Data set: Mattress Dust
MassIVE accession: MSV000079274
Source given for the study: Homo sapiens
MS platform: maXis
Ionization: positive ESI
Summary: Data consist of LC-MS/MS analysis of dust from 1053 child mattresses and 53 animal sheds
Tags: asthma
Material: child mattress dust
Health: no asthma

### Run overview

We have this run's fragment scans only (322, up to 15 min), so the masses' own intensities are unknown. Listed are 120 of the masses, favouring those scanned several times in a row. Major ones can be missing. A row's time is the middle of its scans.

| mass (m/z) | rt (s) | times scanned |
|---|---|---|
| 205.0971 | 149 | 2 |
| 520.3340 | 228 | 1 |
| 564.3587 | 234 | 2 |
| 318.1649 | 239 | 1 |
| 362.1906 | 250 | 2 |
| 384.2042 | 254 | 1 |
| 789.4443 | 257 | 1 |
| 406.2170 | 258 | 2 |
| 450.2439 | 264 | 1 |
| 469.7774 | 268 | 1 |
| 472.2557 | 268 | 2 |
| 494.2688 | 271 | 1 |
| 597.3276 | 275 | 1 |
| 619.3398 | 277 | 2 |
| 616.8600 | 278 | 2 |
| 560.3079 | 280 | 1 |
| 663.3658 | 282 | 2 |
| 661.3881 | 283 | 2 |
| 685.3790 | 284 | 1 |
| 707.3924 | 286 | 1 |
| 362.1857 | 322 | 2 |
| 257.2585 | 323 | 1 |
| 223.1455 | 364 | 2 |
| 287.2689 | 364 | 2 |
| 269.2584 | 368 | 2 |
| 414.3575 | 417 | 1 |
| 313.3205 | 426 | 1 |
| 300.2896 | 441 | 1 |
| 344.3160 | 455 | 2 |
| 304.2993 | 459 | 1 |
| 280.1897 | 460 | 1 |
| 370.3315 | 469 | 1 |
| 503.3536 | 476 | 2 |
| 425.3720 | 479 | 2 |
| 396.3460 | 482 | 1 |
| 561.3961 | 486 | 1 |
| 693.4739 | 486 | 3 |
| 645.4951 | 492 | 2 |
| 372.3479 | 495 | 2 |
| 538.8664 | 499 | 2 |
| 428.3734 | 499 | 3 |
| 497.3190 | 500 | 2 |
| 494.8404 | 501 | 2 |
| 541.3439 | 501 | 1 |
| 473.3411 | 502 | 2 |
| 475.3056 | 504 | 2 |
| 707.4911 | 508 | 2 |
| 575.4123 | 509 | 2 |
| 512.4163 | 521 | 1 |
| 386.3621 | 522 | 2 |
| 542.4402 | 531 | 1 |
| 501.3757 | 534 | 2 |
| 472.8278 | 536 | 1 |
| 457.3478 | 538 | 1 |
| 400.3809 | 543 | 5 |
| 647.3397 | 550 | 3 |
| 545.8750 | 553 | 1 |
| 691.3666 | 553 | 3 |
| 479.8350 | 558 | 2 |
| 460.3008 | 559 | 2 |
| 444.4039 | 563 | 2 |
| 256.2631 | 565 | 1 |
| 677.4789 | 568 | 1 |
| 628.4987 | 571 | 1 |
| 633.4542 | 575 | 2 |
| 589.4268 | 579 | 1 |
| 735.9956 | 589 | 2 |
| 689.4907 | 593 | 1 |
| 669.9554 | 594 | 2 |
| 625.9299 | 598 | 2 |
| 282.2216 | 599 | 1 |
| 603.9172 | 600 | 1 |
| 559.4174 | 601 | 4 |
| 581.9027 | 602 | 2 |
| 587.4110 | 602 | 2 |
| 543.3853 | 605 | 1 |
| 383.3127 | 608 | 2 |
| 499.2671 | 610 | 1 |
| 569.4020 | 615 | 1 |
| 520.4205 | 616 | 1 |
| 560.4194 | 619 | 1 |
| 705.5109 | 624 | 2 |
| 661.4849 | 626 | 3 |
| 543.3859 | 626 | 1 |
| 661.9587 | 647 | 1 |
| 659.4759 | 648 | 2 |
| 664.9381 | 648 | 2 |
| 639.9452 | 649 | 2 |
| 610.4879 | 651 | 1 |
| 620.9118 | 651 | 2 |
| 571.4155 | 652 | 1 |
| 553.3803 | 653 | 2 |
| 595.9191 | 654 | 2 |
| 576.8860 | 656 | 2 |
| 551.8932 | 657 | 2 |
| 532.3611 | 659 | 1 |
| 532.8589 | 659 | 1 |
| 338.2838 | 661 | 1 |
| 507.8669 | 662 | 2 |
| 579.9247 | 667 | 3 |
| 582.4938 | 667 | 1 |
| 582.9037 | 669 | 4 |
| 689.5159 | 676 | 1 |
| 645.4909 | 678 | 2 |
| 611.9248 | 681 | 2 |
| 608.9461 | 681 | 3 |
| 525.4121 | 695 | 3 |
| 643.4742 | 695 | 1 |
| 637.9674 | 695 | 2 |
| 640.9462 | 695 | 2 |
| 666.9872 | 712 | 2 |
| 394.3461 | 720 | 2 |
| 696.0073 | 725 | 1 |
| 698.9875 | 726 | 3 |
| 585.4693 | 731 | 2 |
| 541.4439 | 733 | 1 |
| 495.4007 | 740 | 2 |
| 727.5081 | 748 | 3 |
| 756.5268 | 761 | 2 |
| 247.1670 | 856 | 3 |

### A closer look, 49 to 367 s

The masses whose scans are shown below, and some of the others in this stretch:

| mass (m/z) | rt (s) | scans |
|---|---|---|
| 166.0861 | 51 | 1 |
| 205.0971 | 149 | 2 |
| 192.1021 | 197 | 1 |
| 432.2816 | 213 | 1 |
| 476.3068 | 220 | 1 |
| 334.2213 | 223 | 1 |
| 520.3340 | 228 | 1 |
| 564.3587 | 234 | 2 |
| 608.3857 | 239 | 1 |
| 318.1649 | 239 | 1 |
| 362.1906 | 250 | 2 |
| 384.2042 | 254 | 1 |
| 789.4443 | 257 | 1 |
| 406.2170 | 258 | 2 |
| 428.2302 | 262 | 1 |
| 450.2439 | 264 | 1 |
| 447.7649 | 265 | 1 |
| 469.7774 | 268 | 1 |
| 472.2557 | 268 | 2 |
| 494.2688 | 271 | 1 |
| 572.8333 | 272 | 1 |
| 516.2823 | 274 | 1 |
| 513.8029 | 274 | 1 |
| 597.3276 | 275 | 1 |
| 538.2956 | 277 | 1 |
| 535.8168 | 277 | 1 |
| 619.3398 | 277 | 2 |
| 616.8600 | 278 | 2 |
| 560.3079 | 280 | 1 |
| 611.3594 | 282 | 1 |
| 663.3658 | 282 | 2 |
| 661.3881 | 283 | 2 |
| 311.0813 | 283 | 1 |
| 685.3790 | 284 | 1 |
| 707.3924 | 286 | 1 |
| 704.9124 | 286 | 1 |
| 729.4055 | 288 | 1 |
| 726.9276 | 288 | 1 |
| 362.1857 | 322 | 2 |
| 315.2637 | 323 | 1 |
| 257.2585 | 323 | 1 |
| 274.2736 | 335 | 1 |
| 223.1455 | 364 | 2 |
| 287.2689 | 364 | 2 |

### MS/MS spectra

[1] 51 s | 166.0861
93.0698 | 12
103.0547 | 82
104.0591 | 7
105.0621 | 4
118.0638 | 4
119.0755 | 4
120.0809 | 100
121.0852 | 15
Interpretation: Fragments: 120.0809 C8H10N+, 118.0638 C8H8N+, 103.0547 C8H7+, 93.0698 C7H9+. Phenylalanine, NC(Cc1ccccc1)C(=O)O; C9H11NO2, [M+H]+. No standard was run. (p = 0.92). Likely class: Carboxylic acids and derivatives.
Ranked candidates for C9H11NO2 [M+H]+:
- Phenylalanine, NC(Cc1ccccc1)C(=O)O 92%
- something else 8%

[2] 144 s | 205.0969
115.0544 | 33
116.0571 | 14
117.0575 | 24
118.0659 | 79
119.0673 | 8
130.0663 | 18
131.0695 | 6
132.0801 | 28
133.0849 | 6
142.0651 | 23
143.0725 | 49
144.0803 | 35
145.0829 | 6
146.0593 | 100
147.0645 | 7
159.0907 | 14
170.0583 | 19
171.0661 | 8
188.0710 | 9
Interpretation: Assigned ions: 146.0593 C9H8NO+, 118.0659 C8H8N+. Level 2: Tryptophan | C11H12N2O2 | [M+H]+ | NC(Cc1c[nH]c2ccccc12)C(=O)O

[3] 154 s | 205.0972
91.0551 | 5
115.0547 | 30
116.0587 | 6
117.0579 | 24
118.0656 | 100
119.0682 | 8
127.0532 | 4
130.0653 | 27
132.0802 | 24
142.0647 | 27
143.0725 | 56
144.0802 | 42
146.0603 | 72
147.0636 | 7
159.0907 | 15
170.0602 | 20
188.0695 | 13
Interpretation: [M+H]+, C11H12N2O2, c1[nH]c2ccccc2c1CC(N)C(=O)O, Tryptophan [level 2]

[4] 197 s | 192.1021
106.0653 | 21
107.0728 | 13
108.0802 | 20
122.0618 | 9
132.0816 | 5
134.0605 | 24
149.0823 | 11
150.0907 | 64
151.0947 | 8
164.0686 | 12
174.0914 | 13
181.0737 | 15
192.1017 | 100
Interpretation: Ion formula C11H14NO2+; adduct and structure open. (p = 1.00) Likely class: Pyridines and derivatives.

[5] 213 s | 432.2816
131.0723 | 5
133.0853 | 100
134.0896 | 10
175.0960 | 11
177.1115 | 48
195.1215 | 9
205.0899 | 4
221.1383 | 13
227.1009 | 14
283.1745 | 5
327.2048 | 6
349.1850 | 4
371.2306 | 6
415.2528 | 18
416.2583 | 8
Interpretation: Losses from the precursor: NH3 to 415.2528. Assigned product ions: 415.2528 C18H39O10+, 371.2306 C16H35O9+, 283.1745 C12H27O7+, 221.1383 C10H21O5+, 195.1215 C8H19O5+, 175.0960 C8H15O4+. [M+NH4]+ of C18H38O10, probably Nonaethylene glycol, OCCOCCOCCOCCOCCOCCOCCOCCOCCO. (p = 0.90).
Ranked candidates for C18H38O10 [M+NH4]+:
- Nonaethylene glycol, OCCOCCOCCOCCOCCOCCOCCOCCOCCO 90%
- something else 10%

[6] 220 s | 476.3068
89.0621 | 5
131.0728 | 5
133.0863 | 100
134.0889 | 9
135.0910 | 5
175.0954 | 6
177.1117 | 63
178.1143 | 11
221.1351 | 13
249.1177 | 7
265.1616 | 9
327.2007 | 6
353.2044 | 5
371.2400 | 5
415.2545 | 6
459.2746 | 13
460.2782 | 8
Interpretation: [M+NH4]+ of C20H42O11, probably decaethylene glycol, OCCOCCOCCOCCOCCOCCOCCOCCOCCOCCO. (p = 0.86).
Ranked candidates for C20H42O11 [M+NH4]+:
- decaethylene glycol, OCCOCCOCCOCCOCCOCCOCCOCCOCCOCCO 86%
- something else 14%

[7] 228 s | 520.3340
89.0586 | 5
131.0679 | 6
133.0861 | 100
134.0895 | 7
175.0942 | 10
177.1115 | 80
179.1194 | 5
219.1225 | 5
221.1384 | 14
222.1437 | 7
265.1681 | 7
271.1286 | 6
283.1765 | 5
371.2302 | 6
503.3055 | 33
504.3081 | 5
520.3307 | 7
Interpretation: Losses from the precursor: NH3 to 503.3055. [M+NH4]+ of C22H46O12, probably undecaethylene glycol, OCCOCCOCCOCCOCCOCCOCCOCCOCCOCCOCCO. This scan alone may not settle the call. (p = 0.81).
Ranked candidates for C22H46O12 [M+NH4]+:
- undecaethylene glycol, OCCOCCOCCOCCOCCOCCOCCOCCOCCOCCOCCO 81%
- something else 19%

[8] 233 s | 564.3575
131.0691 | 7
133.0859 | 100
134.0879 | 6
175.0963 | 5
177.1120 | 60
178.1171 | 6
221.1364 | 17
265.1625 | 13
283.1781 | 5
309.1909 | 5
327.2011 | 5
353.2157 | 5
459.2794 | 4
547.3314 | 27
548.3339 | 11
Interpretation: Losses from the precursor: NH3 to 547.3314. [M+NH4]+ of C24H50O13, probably dodecaethylene glycol, OCCOCCOCCOCCOCCOCCOCCOCCOCCOCCOCCOCCO. (p = 0.88). Likely class: Organooxygen compounds.
Ranked candidates for C24H50O13 [M+NH4]+:
- dodecaethylene glycol, OCCOCCOCCOCCOCCOCCOCCOCCOCCOCCOCCOCCO 88%
- something else 12%

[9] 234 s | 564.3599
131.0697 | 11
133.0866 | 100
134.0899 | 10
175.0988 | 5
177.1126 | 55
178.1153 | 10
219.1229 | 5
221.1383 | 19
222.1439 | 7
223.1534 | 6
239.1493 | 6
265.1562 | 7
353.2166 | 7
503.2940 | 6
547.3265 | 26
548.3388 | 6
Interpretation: Fragments: 547.3265 C24H51O13+, 221.1383 C10H21O5+. [M+NH4]+ of C24H50O13, probably dodecaethylene glycol, OCCOCCOCCOCCOCCOCCOCCOCCOCCOCCOCCOCCO. (p = 0.88). Likely class: Organooxygen compounds.
Ranked candidates for C24H50O13 [M+NH4]+:
- dodecaethylene glycol, OCCOCCOCCOCCOCCOCCOCCOCCOCCOCCOCCOCCO 88%
- something else 12%

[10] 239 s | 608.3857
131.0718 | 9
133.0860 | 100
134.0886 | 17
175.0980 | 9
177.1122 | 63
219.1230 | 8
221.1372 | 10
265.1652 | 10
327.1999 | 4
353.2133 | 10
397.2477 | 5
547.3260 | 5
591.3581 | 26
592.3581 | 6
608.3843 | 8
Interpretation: Losses from the precursor: NH3 to 591.3581. [M+NH4]+ of C26H54O14, probably HO-PEG13-OH, OCCOCCOCCOCCOCCOCCOCCOCCOCCOCCOCCOCCOCCO. (p = 0.88).
Ranked candidates for C26H54O14 [M+NH4]+:
- HO-PEG13-OH, OCCOCCOCCOCCOCCOCCOCCOCCOCCOCCOCCOCCOCCO 88%
- something else 12%

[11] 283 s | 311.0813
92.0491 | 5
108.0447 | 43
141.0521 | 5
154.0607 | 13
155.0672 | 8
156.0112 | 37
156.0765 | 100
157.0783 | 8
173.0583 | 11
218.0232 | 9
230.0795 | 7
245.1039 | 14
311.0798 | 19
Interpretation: Fragments: 156.0765 C6H10N3O2+, 108.0447 C6H6NO+. [M+H]+ of C12H14N4O4S, probably Sulfadimethoxine, COc1cc(NS(=O)(=O)c2ccc(N)cc2)nc(OC)n1. (p = 0.78).
Ranked candidates for C12H14N4O4S [M+H]+:
- Sulfadimethoxine, COc1cc(NS(=O)(=O)c2ccc(N)cc2)nc(OC)n1 78%
- sulphamoprine, COc1cc(OC)nc(NS(=O)(=O)c2ccc(N)cc2)n1 9%
- Sulfadoxine, COc1ncnc(NS(=O)(=O)c2ccc(N)cc2)c1OC 5%
- something else 8%

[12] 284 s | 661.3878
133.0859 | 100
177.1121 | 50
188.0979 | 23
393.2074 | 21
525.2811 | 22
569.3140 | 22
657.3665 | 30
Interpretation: Candidate ion formulas, none certain: C37H58O8P+ 0.11. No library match.

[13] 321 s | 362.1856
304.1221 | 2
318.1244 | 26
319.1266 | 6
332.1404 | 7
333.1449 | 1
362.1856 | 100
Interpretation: Best ion formula, uncertain: C22H24N3O2+. (p = 0.57).
Ranked candidates for C22H23N3O2 [M+H]+:
- CCN(CC)c1ccc2c(C)c(-c3nc4ccccc4n3C)c(=O)oc2c1 6%
- CCN(CC)c1ccc2cc(-c3nc4cc(C)ccc4n3C)c(=O)oc2c1 5%
- something else 89%

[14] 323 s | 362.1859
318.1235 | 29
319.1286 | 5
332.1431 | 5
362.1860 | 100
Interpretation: Peaks explained: 332.1431 C20H18N3O2+, 318.1235 C19H16N3O2+. Best ion formula, uncertain: C22H24N3O2+. (p = 0.57).
Ranked candidates for C22H23N3O2 [M+H]+:
- CCN(CC)c1ccc2c(C)c(-c3nc4ccccc4n3C)c(=O)oc2c1 6%
- CCN(CC)c1ccc2cc(-c3nc4cc(C)ccc4n3C)c(=O)oc2c1 5%
- something else 89%

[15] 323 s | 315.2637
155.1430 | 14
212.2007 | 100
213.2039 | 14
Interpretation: [M+H]+ of C17H34N2O3; best candidate, uncertain: 2-[3-(decanoylamino)propyl-dimethylazaniumyl]acetate, CCCCCCCCCC(=O)NCCC[N+](C)(C)CC(=O)[O-]. (p = 0.54).
Ranked candidates for C17H34N2O3 [M+H]+:
- 2-[3-(decanoylamino)propyl-dimethylazaniumyl]acetate, CCCCCCCCCC(=O)NCCC[N+](C)(C)CC(=O)[O-] 54%
- something else 46%

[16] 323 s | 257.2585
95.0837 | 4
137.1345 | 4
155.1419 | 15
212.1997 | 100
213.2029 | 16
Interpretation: Losses from the precursor: C2H7N to 212.1997. [M+H]+ of C15H32N2O, probably N-[3-(dimethylamino)propyl]decanamide, CCCCCCCCCC(=O)NCCCN(C)C. (p = 0.79).
Ranked candidates for C15H32N2O [M+H]+:
- N-[3-(dimethylamino)propyl]decanamide, CCCCCCCCCC(=O)NCCCN(C)C 79%
- something else 21%

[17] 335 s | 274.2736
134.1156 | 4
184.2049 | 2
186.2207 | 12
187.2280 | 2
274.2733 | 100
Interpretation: Likely formula C16H36NO2 ([M]+, ion C16H36NO2+). (p = 0.98).
Ranked candidates for C16H36NO2 [M]+:
- decyl-[2-(2-hydroxyethoxy)ethyl]-dimethylazanium, CCCCCCCCCC[N+](C)(C)CCOCCO 19%
- decyl-(2-hydroxy-3-methoxypropyl)-dimethylazanium, CCCCCCCCCC[N+](C)(C)CC(O)COC 14%
- CCCCCCCCCC[N+](C)(C)CCC(O)CO (in silico) 4%
- something else 63%

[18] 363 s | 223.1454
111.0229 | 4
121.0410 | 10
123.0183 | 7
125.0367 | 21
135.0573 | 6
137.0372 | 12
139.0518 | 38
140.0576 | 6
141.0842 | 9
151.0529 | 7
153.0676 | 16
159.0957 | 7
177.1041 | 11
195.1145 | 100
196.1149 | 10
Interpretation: Likely formula C10H23O3P ([M+H]+, ion C10H24O3P+). (p = 0.99).
Ranked candidates for C10H23O3P [M+H]+:
- ethoxy(octyl)phosphinic acid, CCCCCCCCP(=O)(O)OCC 24%
- something else 76%

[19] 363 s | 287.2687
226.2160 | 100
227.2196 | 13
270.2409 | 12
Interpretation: Likely formula C16H34N2O2 ([M+H]+, ion C16H35N2O2+). (p = 0.99).
Ranked candidates for C16H34N2O2 [M+H]+:
- N-[2-(2-hydroxyethylamino)ethyl]dodecanamide, CCCCCCCCCCCC(=O)NCCNCCO 47%
- N-(2-aminoethyl)-N-(2-hydroxyethyl)dodecanamide, CCCCCCCCCCCC(=O)N(CCN)CCO 5%
- something else 48%

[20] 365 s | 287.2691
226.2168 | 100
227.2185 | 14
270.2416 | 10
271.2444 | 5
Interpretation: Likely formula C16H34N2O2 ([M+H]+, ion C16H35N2O2+). (p = 0.99).
Ranked candidates for C16H34N2O2 [M+H]+:
- N-[2-(2-hydroxyethylamino)ethyl]dodecanamide, CCCCCCCCCCCC(=O)NCCNCCO 47%
- N-(2-aminoethyl)-N-(2-hydroxyethyl)dodecanamide, CCCCCCCCCCCC(=O)N(CCN)CCO 5%
- something else 48%

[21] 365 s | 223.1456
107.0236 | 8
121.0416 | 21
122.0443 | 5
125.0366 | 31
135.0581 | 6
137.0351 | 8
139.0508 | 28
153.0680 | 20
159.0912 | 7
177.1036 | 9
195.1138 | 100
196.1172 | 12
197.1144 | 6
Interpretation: Likely formula C10H23O3P ([M+H]+, ion C10H24O3P+). (p = 0.99).
Ranked candidates for C10H23O3P [M+H]+:
- ethoxy(octyl)phosphinic acid, CCCCCCCCP(=O)(O)OCC 24%
- something else 76%

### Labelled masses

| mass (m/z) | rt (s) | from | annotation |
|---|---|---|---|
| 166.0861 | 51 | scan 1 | Phenylalanine, C9H11NO2 [M+H]+ |
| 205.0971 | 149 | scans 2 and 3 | putatively Tryptophan, C11H12N2O2 [M+H]+ |
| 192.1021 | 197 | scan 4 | C11H14NO2+ |
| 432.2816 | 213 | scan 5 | likely Nonaethylene glycol, C18H38O10 [M+NH4]+, usually a lab contaminant |
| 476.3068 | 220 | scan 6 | likely decaethylene glycol, C20H42O11 [M+NH4]+, usually a lab contaminant |
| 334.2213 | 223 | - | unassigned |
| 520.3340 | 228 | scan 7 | likely undecaethylene glycol, C22H46O12 [M+NH4]+, usually a lab contaminant |
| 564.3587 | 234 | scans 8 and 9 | likely dodecaethylene glycol, C24H50O13 [M+NH4]+, usually a lab contaminant |
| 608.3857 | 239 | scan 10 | likely HO-PEG13-OH, C26H54O14 [M+NH4]+, usually a lab contaminant |
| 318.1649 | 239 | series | likely a PEG-type polymer or detergent, one of a series with steps of C2H4O |
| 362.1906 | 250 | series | likely a PEG-type polymer or detergent, one of a series with steps of C2H4O |
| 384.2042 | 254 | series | likely a PEG-type polymer or detergent, one of a series with steps of C2H4O |
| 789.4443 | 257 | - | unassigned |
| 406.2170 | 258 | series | likely a PEG-type polymer or detergent, one of a series with steps of C2H4O |
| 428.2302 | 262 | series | likely a PEG-type polymer or detergent, one of a series with steps of C2H4O |
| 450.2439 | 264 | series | likely a PEG-type polymer or detergent, one of a series with steps of C2H4O |
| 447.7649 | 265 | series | likely a PEG-type polymer or detergent, one of a series with steps of C2H4O |
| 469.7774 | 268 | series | likely a PEG-type polymer or detergent, one of a series with steps of C2H4O |
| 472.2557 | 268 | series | likely a PEG-type polymer or detergent, one of a series with steps of C2H4O |
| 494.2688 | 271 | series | likely a PEG-type polymer or detergent, one of a series with steps of C2H4O |
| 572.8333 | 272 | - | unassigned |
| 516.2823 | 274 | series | likely a PEG-type polymer or detergent, one of a series with steps of C2H4O |
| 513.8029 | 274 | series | likely a PEG-type polymer or detergent, one of a series with steps of C2H4O |
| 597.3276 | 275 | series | likely a PEG-type polymer or detergent, one of a series with steps of C2H4O |
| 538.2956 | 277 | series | likely a PEG-type polymer or detergent, one of a series with steps of C2H4O |
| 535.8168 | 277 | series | likely a PEG-type polymer or detergent, one of a series with steps of C2H4O |
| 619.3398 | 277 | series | likely a PEG-type polymer or detergent, one of a series with steps of C2H4O |
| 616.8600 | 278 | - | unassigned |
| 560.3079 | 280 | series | likely a PEG-type polymer or detergent, one of a series with steps of C2H4O |
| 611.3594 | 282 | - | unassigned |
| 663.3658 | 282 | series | likely a PEG-type polymer or detergent, one of a series with steps of C2H4O |
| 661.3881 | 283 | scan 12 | unassigned |
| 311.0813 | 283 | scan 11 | likely Sulfadimethoxine, C12H14N4O4S [M+H]+, often an added standard |
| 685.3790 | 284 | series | likely a PEG-type polymer or detergent, one of a series with steps of C2H4O |
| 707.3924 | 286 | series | likely a PEG-type polymer or detergent, one of a series with steps of C2H4O |
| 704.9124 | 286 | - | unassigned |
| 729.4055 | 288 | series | likely a PEG-type polymer or detergent, one of a series with steps of C2H4O |
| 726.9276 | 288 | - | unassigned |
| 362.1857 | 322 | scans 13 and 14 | tentatively C22H24N3O2+ |
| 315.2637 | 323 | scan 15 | tentatively 2-[3-(decanoylamino)propyl-dimethylazaniumyl]acetate, C17H34N2O3 [M+H]+, usually a lab contaminant |
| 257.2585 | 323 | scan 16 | likely N-[3-(dimethylamino)propyl]decanamide, C15H32N2O [M+H]+, usually a lab contaminant |
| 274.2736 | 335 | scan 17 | probably C16H36NO2 [M]+ |
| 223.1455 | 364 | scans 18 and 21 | probably C10H23O3P [M+H]+ |
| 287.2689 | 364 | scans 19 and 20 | probably C16H34N2O2 [M+H]+ |